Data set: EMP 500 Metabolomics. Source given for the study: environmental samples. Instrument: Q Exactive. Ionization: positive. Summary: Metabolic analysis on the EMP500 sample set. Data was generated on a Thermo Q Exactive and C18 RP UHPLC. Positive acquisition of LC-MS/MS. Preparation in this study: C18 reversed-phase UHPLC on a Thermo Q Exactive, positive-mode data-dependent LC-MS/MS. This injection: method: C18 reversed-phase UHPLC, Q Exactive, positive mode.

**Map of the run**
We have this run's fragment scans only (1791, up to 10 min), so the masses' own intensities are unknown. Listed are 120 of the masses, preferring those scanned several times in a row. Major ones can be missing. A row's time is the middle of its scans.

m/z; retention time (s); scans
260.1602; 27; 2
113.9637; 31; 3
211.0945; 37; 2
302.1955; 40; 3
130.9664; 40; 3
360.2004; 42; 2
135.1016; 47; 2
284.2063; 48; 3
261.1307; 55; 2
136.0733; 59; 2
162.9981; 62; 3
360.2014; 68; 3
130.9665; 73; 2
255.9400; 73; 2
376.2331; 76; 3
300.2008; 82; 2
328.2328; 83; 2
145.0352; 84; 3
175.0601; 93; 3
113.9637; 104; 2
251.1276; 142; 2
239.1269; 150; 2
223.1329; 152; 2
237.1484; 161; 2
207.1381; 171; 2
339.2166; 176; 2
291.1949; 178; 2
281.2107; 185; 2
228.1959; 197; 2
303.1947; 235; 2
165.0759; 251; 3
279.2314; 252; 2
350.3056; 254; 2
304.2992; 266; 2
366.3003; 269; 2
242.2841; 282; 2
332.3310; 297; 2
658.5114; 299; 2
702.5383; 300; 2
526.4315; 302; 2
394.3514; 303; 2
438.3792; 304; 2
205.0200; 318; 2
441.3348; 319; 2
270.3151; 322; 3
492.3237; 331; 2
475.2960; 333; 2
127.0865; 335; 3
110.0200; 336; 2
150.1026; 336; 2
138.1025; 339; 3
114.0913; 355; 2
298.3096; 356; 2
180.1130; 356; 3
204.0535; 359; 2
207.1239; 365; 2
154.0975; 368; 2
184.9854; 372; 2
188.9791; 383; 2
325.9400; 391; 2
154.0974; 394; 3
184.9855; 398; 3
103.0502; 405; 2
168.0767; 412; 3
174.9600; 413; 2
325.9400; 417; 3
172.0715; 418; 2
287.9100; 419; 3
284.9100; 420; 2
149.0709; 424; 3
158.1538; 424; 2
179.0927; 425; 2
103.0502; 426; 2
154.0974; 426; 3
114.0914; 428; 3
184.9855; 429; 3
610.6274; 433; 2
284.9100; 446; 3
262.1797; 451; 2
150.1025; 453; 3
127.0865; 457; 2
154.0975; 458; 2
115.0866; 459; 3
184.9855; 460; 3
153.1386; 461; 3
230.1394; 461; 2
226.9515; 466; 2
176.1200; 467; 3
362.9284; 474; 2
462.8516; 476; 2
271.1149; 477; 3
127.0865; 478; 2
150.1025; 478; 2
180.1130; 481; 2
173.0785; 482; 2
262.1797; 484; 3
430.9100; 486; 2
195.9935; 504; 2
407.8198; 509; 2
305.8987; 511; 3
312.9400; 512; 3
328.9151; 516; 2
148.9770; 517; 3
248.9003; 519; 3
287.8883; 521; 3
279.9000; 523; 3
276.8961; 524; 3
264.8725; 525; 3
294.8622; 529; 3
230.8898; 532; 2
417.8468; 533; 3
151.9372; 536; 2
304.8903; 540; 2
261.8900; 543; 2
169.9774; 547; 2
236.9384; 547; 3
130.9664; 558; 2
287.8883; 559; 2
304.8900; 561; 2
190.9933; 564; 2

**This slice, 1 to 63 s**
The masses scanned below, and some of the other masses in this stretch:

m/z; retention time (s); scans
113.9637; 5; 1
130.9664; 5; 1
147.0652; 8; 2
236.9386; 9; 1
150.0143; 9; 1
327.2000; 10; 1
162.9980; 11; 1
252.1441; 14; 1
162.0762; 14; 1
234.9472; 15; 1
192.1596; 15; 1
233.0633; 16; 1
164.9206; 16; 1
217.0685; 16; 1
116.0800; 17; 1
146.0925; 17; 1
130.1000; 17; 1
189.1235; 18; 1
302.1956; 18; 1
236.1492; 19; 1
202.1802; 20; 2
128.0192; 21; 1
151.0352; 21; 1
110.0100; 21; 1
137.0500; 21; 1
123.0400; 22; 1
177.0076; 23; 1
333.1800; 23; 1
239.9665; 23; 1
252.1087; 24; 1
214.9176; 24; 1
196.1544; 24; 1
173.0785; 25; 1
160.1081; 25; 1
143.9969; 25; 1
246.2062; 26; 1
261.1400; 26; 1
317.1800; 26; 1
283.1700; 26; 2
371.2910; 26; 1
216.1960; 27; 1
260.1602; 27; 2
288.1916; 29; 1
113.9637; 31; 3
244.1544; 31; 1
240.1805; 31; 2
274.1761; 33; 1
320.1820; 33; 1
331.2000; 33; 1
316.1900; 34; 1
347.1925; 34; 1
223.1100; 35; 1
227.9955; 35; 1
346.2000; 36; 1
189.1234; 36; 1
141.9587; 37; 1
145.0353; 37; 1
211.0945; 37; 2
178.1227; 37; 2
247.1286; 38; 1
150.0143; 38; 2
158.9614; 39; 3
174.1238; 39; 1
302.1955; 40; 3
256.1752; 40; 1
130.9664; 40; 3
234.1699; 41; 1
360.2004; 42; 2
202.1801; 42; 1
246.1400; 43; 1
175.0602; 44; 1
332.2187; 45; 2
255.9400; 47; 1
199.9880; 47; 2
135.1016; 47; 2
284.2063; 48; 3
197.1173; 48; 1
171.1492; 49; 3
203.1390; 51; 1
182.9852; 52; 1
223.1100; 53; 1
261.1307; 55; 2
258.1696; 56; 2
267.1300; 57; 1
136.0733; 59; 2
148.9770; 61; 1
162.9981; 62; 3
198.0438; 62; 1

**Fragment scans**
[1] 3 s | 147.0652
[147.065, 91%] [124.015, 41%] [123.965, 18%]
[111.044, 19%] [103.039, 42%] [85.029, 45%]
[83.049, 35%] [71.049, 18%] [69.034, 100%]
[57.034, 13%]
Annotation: Ion formula C6H11O4+; adduct and structure open. Estimated probability 1.00.
Peak formulas, by exact mass: 57.034 C3H5O+ loss of C3H6O3; 69.034 C4H5O+ loss of C2H6O3; 71.049 C4H7O+ loss of C2H4O3; 83.049 C5H7O+ loss of CH2O2 + H2O; 85.029 C4H5O2+ loss of C2H6O2; 103.039 C4H7O3+ loss of C2H4O; 111.044 C6H7O2+ loss of 2 H2O; 147.065 C6H11O4+ (precursor)

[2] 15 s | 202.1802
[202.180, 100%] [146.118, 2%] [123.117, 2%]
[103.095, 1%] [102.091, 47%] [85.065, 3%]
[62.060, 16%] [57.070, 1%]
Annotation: Level 2: 4-Hydroxy-1-(2-hydroxyethyl)-2,2,6,6-tetramethylpiperidine | C11H23NO2 | [M+H]+ | CC1(C)CC(O)CC(C)(C)N1CCO.
Peak formulas, by exact mass: 62.060 C2H8NO+; 85.065 C5H9O+; 102.091 C5H12NO+; 123.117 C9H15+; 146.118 C7H16NO2+ loss of C4H8; 202.180 C11H24NO2+ (precursor)

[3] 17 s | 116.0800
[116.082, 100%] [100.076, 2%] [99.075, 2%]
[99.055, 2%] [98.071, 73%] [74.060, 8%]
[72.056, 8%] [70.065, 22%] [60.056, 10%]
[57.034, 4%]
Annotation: C4H10N3O+; most likely C4H9N3O as [M+H]+. No structure assigned. Estimated probability 0.88.
Peak formulas, by exact mass: 57.034 C3H5O+ loss of CH5N3; 74.060 C3H8NO+ loss of CH2N2; 98.071 C4H8N3+ loss of H2O; 116.082 C4H10N3O+ (precursor)

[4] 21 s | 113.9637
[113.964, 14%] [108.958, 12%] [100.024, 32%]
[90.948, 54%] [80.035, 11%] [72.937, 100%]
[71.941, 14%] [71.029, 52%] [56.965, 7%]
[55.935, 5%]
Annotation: Reads as iron adduct ion (FeC2H4NO+). Estimated probability 0.97.

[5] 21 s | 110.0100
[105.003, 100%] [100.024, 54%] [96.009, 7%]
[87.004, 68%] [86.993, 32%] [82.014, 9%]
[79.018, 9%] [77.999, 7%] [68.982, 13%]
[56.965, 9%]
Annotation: Reads as magnesium adduct ion (MgC3H4NO2+). Estimated probability 0.94.

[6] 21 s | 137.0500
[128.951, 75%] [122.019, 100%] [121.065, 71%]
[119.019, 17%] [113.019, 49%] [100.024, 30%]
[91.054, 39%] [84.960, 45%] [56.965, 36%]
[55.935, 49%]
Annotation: Not annotated.

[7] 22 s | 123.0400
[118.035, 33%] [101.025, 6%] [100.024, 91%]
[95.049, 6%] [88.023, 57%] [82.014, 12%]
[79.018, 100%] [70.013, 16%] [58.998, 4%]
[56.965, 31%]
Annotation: Reads as magnesium adduct ion (MgC4H7N2O+). A better scan would help confirm this. Estimated probability 0.90.

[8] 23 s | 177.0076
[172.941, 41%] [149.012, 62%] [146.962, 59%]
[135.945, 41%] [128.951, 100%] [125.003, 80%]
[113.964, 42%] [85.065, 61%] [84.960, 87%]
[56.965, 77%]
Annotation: Likely inorganic or metal-containing ion. Estimated probability 0.80.

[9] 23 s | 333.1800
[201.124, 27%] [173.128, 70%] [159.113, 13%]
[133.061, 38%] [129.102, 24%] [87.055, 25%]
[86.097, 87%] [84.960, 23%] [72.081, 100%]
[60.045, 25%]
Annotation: Small ions: 159.113 C7H15N2O2+, 129.102 C6H13N2O+, 87.055 C3H7N2O+, 86.097 C5H12N+, 72.081 C4H10N+, 60.045 C2H6NO+. Tentative formulas, best first: C18H25N2O4+, score 0.12.

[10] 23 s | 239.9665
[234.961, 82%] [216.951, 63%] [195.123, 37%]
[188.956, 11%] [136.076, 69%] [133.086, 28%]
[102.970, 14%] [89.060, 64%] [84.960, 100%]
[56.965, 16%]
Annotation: Reads as calcium adduct ion (CaC3H6NO9+). Estimated probability 0.56.

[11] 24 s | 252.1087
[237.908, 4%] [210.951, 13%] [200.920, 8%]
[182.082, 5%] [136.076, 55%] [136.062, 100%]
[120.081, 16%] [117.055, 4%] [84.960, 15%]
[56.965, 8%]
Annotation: C10H14N5O3+; most likely C10H13N5O3 as [M+H]+. No structure assigned. Estimated probability 0.77.
Ranked candidates for C10H13N5O3 [M+H]+: 26% cordycepin, Nc1ncnc2c1ncn2C1OC(CO)CC1O; 7% 5'-deoxyadenosine, CC1OC(n2cnc3c(N)ncnc32)C(O)C1O; 4% Oxetanocin A, Nc1ncnc2c1ncn2C1OC(CO)C1CO; 63% not listed
Peak formulas, by exact mass: 117.055 C5H9O3+; 120.081 C8H10N+; 136.062 C5H6N5+; 136.076 C8H10NO+

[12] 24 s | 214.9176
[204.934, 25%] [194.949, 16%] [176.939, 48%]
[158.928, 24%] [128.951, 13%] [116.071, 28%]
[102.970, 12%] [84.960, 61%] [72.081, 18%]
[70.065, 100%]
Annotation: Likely inorganic or metal-containing ion. Estimated probability 0.80.

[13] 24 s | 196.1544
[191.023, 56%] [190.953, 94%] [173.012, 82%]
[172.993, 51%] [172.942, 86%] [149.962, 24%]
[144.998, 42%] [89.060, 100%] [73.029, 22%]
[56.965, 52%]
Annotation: Tentatively 2-[2-(2-Ethoxyethoxy)ethoxy]ethanol, CCOCCOCCOCCO (C8H18O4, [M+NH4]+). Some main peaks are unassigned, so the spectrum may be mixed.

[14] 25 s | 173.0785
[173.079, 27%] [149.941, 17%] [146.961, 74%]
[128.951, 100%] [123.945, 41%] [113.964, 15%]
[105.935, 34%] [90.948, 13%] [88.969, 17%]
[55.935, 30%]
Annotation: Likely inorganic or metal-containing ion. Estimated probability 0.80.

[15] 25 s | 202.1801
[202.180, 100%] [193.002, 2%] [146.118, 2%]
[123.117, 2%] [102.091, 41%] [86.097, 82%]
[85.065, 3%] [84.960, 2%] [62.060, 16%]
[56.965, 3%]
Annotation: Tentatively 4-Hydroxy-1-(2-hydroxyethyl)-2,2,6,6-tetramethylpiperidine, CC1(C)CC(O)CC(C)(C)N1CCO (C11H23NO2, [M+H]+). Estimated probability 0.60.
Ranked candidates for C11H23NO2 [M+H]+: 60% 4-Hydroxy-1-(2-hydroxyethyl)-2,2,6,6-tetramethylpiperidine, CC1(C)CC(O)CC(C)(C)N1CCO; 40% not listed
Peak formulas, by exact mass: 62.060 C2H8NO+; 86.097 C5H12N+; 102.091 C5H12NO+; 202.180 C11H24NO2+ (precursor)

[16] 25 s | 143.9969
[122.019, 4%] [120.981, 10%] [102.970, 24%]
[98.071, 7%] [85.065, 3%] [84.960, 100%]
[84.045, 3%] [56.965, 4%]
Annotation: Likely inorganic or metal-containing ion. Estimated probability 0.80.

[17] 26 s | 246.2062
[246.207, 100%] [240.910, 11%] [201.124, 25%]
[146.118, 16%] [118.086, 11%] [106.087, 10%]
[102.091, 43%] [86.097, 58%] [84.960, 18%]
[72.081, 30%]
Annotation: Ion formula probably C13H28NO3+. Estimated probability 0.77.
Peak formulas, by exact mass: 72.081 C4H10N+; 86.097 C5H12N+; 102.091 C5H12NO+; 106.087 C4H12NO2+; 118.086 C5H12NO2+; 146.118 C7H16NO2+; 246.207 C13H28NO3+ (precursor)

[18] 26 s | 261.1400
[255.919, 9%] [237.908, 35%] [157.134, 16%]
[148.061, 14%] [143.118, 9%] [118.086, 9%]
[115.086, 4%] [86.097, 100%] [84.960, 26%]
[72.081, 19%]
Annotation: Small ions: 143.118 C7H15N2O+, 118.086 C5H12NO2+, 86.097 C5H12N+, 72.081 C4H10N+.

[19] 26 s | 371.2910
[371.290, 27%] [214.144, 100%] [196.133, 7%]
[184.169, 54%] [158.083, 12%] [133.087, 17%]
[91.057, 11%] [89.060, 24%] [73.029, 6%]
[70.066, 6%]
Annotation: Ion formula probably C20H39N2O4+. Estimated probability 0.61.
Peak formulas, by exact mass: 70.066 C4H8N+; 73.029 C3H5O2+; 184.169 C11H22NO+; 196.133 C11H18NO2+; 214.144 C11H20NO3+; 371.290 C20H39N2O4+ (precursor)

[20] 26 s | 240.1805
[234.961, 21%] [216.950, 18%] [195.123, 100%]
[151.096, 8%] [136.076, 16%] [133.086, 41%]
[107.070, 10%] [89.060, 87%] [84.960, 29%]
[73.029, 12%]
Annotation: Tentatively 3,6,9,12-Tetraoxatetradecan-1-ol, CCOCCOCCOCCOCCO (C10H22O5, [M+NH4]+). Estimated probability 0.69. Likely class: Organooxygen compounds.
Ranked candidates for C10H22O5 [M+NH4]+: 69% 3,6,9,12-Tetraoxatetradecan-1-ol, CCOCCOCCOCCOCCO; 31% not listed
Peak formulas, by exact mass: 73.029 C3H5O2+; 89.060 C4H9O2+; 107.070 C4H11O3+; 151.096 C6H15O4+ loss of C4H11NO; 195.123 C8H19O5+ loss of C2H7N

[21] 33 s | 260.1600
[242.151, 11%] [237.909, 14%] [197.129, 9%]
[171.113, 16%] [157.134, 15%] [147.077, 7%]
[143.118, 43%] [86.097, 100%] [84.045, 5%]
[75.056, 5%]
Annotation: C11H22N3O4+; most likely C11H21N3O4 as [M+H]+. No structure assigned. Estimated probability 0.96.
Peak formulas, by exact mass: 75.056 C2H7N2O+; 84.045 C4H6NO+; 86.097 C5H12N+; 143.118 C7H15N2O+; 147.077 C5H11N2O3+; 157.134 C8H17N2O+; 171.113 C8H15N2O2+ loss of C3H7NO2; 197.129 C10H17N2O2+ loss of CH5NO2

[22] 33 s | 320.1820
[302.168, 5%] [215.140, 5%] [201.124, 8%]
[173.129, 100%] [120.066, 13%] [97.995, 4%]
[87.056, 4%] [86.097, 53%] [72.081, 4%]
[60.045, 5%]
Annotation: C13H26N3O6+; most likely C13H25N3O6 as [M+H]+. No structure assigned. Estimated probability 0.98. Likely class: Polypeptides.
Peak formulas, by exact mass: 60.045 C2H6NO+; 72.081 C4H10N+; 86.097 C5H12N+; 87.056 C3H7N2O+; 120.066 C4H10NO3+; 173.129 C8H17N2O2+; 201.124 C9H17N2O3+; 215.140 C10H19N2O3+

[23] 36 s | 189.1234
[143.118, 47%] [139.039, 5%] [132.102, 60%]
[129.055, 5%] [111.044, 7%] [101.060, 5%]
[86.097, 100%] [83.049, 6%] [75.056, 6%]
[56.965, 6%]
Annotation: C8H17N2O3+; most likely C8H16N2O3 as [M+H]+. No structure assigned. Estimated probability 0.95. Likely class: Carboxylic acids and derivatives.
Ranked candidates for C8H16N2O3 [M+H]+: 15% Gly-Ile, CCC(C)C(NC(=O)CN)C(=O)O; 12% Gly-Leu, CC(C)CC(NC(=O)CN)C(=O)O; 73% not listed
Peak formulas, by exact mass: 75.056 C2H7N2O+; 83.049 C5H7O+; 86.097 C5H12N+; 101.060 C5H9O2+ loss of C3H8N2O; 111.044 C6H7O2+; 129.055 C6H9O3+ loss of C2H8N2; 132.102 C6H14NO2+ loss of C2H3NO; 143.118 C7H15N2O+ loss of CH2O2

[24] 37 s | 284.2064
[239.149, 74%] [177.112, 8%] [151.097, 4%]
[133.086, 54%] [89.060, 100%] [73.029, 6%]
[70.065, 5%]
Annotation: C12H30NO6+; most likely C12H26O6 as [M+NH4]+. No structure assigned. Estimated probability 0.92. Likely class: Organooxygen compounds.
Ranked candidates for C12H26O6 [M+NH4]+: 54% 3,6,9,12,15-Pentaoxaheptadecan-1-ol, CCOCCOCCOCCOCCOCCO; 46% not listed
Peak formulas, by exact mass: 73.029 C3H5O2+; 89.060 C4H9O2+; 133.086 C6H13O3+; 151.097 C6H15O4+; 239.149 C10H23O6+ loss of C2H7N

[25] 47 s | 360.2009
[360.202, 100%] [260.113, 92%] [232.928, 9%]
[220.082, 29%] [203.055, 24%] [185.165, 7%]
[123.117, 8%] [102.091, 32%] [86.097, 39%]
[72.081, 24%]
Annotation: Ion formula probably C17H30NO7+. A better scan would help confirm this. Estimated probability 0.71.
Peak formulas, by exact mass: 72.081 C4H10N+; 86.097 C5H12N+; 102.091 C5H12NO+; 123.117 C9H15+; 203.055 C8H11O6+; 220.082 C8H14NO6+; 260.113 C11H18NO6+; 360.202 C17H30NO7+ (precursor)

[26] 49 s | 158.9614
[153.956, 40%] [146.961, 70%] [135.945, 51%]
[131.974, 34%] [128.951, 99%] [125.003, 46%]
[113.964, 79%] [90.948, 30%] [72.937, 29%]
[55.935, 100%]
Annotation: Likely salt cluster ion. Estimated probability 0.80.

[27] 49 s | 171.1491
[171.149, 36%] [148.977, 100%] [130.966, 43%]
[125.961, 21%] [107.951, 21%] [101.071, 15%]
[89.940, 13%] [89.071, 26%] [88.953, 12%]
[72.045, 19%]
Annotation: Ion formula probably C9H19N2O+. Some main peaks are unassigned, so the spectrum may be mixed.

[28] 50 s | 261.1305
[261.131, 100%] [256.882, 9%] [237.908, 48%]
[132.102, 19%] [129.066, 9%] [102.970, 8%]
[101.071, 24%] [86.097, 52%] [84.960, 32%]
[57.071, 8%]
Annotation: Small ions: 132.102 C6H14NO2+, 101.071 C4H9N2O+, 86.097 C5H12N+, 57.071 C4H9+.

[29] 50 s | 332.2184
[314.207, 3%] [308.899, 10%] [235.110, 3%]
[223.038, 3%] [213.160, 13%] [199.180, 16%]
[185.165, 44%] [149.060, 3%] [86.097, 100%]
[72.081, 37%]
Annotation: C15H30N3O5+; most likely C15H29N3O5 as [M+H]+. No structure assigned. Estimated probability 0.96.
Ranked candidates for C15H29N3O5 [M+H]+: 9% Leu-Val-Thr, CC(C)CC(N)C(=O)NC(C(=O)NC(C(=O)O)C(C)O)C(C)C; 3% Ile-Val-Thr, CCC(C)C(N)C(=O)NC(C(=O)NC(C(=O)O)C(C)O)C(C)C; 88% not listed
Peak formulas, by exact mass: 72.081 C4H10N+; 86.097 C5H12N+; 185.165 C10H21N2O+; 199.180 C11H23N2O+; 213.160 C11H21N2O2+

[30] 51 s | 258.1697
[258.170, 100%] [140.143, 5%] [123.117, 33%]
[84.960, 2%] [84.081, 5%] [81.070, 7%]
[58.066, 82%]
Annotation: Ion formula C13H24NO4+; adduct and structure open. Estimated probability 1.00.
Peak formulas, by exact mass: 58.066 C3H8N+; 81.070 C6H9+; 84.081 C5H10N+; 123.117 C9H15+; 140.143 C9H18N+; 258.170 C13H24NO4+ (precursor)

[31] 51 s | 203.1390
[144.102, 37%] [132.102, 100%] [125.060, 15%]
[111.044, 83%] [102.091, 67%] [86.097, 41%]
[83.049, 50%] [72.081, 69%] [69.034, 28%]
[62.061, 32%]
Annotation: Ion formula C9H19N2O3+; adduct and structure open. Estimated probability 0.96.
Peak formulas, by exact mass: 62.061 C2H8NO+; 69.034 C4H5O+; 72.081 C4H10N+; 83.049 C5H7O+; 86.097 C5H12N+; 102.091 C5H12NO+; 111.044 C6H7O2+; 125.060 C7H9O2+; 132.102 C6H14NO2+ loss of C3H5NO; 144.102 C7H14NO2+ loss of C2H5NO

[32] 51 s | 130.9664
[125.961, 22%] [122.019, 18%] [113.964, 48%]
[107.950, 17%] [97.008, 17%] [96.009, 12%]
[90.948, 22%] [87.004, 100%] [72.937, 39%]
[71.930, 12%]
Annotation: Reads as iron adduct ion (FeC2H5NO2+). Estimated probability 0.97.

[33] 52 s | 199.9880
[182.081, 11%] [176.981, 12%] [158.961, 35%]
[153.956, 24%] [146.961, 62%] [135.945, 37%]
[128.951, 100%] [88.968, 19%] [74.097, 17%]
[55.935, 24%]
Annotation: Likely inorganic or metal-containing ion. Estimated probability 0.80.

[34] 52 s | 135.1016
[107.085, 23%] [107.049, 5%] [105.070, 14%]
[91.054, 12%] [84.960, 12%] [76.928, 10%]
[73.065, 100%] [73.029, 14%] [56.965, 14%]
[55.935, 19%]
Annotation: Tentatively 2-(2-Ethoxyethoxy)ethanol, CCOCCOCCO (C6H14O3, [M+H]+). Estimated probability 0.64. Likely class: Organooxygen compounds.
Ranked candidates for C6H14O3 [M+H]+: 64% 2-(2-Ethoxyethoxy)ethanol, CCOCCOCCO; 36% not listed
Peak formulas, by exact mass: 73.029 C3H5O2+; 73.065 C4H9O+ loss of C2H6O2

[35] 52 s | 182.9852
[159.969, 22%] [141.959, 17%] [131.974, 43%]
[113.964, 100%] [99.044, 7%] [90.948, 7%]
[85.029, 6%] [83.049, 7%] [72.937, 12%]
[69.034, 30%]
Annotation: Likely inorganic or metal-containing ion. Estimated probability 0.80.

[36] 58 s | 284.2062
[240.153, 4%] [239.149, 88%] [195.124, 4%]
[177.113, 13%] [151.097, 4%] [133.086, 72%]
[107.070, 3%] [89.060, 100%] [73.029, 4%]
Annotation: C12H30NO6+; most likely C12H26O6 as [M+NH4]+. No structure assigned. Estimated probability 0.92.
Ranked candidates for C12H26O6 [M+NH4]+: 54% 3,6,9,12,15-Pentaoxaheptadecan-1-ol, CCOCCOCCOCCOCCOCCO; 46% not listed
Peak formulas, by exact mass: 73.029 C3H5O2+; 89.060 C4H9O2+; 133.086 C6H13O3+; 239.149 C10H23O6+ loss of C2H7N

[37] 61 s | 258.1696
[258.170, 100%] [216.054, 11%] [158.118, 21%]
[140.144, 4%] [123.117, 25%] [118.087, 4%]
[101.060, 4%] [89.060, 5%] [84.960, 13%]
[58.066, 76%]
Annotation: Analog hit: 2,2,6,6-Tetramethyl-4-piperidinyl methacrylate | C=C(C)C(=O)OC1CC(C)(C)NC(C)(C)C1 | [M+H]+ | delta +31.9898 | +O2. (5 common, 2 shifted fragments) So [M+H]+ of C13H23NO4. The formula is firmer than the structure.
Peak formulas, by exact mass: 58.066 C3H8N+; 89.060 C4H9O2+; 101.060 C5H9O2+; 123.117 C9H15+; 140.144 C9H18N+; 258.170 C13H24NO4+ (precursor)

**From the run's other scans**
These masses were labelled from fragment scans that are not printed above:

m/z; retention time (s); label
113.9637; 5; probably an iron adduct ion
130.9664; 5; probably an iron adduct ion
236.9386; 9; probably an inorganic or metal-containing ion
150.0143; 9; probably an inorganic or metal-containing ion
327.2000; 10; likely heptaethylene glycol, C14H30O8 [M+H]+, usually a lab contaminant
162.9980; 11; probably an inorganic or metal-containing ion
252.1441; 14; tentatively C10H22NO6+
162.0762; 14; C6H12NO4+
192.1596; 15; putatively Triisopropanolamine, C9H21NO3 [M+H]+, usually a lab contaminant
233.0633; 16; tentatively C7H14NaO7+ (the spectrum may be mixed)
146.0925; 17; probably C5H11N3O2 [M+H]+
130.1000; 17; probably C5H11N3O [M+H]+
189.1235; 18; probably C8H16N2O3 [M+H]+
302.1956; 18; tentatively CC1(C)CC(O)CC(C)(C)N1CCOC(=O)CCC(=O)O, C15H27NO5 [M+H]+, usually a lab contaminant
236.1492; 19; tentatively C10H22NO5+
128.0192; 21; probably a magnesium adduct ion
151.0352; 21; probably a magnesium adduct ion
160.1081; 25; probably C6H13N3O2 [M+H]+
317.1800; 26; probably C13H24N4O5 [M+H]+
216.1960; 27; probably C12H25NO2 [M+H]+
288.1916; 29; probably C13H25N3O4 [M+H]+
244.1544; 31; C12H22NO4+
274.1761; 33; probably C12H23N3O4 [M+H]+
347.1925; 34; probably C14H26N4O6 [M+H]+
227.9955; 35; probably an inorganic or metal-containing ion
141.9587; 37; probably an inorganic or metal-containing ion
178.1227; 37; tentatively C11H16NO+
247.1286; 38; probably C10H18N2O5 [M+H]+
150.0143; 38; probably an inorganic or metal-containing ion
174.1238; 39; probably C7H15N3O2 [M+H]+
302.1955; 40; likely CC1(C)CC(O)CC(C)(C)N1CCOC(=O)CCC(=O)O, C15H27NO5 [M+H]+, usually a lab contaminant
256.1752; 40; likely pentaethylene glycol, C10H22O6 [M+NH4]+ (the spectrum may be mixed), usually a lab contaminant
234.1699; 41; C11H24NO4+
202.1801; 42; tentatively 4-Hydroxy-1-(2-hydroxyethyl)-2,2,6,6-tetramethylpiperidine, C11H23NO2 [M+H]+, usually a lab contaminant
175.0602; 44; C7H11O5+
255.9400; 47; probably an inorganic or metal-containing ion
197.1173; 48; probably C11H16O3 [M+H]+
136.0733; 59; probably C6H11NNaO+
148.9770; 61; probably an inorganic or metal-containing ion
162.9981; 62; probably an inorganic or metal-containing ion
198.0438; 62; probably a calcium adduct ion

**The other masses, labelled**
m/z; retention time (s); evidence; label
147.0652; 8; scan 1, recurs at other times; C6H11O4+ (perhaps background, or a peak's tail)
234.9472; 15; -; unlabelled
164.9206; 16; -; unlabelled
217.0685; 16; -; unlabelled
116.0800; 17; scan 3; probably C4H9N3O [M+H]+
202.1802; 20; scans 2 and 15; putatively 4-Hydroxy-1-(2-hydroxyethyl)-2,2,6,6-tetramethylpiperidine, C11H23NO2 [M+H]+, usually a lab contaminant
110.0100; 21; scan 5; probably a magnesium adduct ion
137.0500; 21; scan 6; unlabelled
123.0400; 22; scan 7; probably a magnesium adduct ion
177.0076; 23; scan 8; probably an inorganic or metal-containing ion
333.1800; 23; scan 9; unlabelled
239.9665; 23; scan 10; probably a calcium adduct ion
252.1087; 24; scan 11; probably C10H13N5O3 [M+H]+
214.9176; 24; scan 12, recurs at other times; probably an inorganic or metal-containing ion (perhaps background, or a peak's tail)
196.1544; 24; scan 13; tentatively 2-[2-(2-Ethoxyethoxy)ethoxy]ethanol, C8H18O4 [M+NH4]+ (the spectrum may be mixed), usually a lab contaminant
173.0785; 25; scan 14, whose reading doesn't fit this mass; unlabelled
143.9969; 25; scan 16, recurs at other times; probably an inorganic or metal-containing ion (perhaps background, or a peak's tail)
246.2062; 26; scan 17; tentatively C13H28NO3+
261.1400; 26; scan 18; unlabelled
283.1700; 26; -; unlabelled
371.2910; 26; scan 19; tentatively C20H39N2O4+
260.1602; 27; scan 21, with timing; probably C11H21N3O4 [M+H]+, though it may just be [M+2Na-H]+ of the molecule that gives 216.1960 (C12H25NO2)
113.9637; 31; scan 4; probably an iron adduct ion
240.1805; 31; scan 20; tentatively 3,6,9,12-Tetraoxatetradecan-1-ol, C10H22O5 [M+NH4]+, usually a lab contaminant
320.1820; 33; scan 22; probably C13H25N3O6 [M+H]+
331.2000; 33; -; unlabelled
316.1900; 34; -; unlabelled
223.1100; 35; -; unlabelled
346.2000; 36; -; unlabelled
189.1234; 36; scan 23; probably C8H16N2O3 [M+H]+
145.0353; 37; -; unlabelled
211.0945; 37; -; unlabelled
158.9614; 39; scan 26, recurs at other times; probably a salt cluster ion (perhaps background, or a peak's tail)
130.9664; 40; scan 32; probably an iron adduct ion
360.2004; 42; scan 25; tentatively C17H30NO7+
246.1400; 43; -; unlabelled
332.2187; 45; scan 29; probably C15H29N3O5 [M+H]+
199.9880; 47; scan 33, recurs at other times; probably an inorganic or metal-containing ion (perhaps background, or a peak's tail)
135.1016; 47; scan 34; tentatively 2-(2-Ethoxyethoxy)ethanol, C6H14O3 [M+H]+, usually a lab contaminant
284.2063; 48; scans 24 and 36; probably C12H26O6 [M+NH4]+
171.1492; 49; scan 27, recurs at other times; tentatively C9H19N2O+ (the spectrum may be mixed) (perhaps background, or a peak's tail)
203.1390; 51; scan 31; C9H19N2O3+
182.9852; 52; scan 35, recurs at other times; probably an inorganic or metal-containing ion (perhaps background, or a peak's tail)
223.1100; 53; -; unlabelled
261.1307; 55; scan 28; unlabelled
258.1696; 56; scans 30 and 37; probably C13H23NO4 [M+H]+
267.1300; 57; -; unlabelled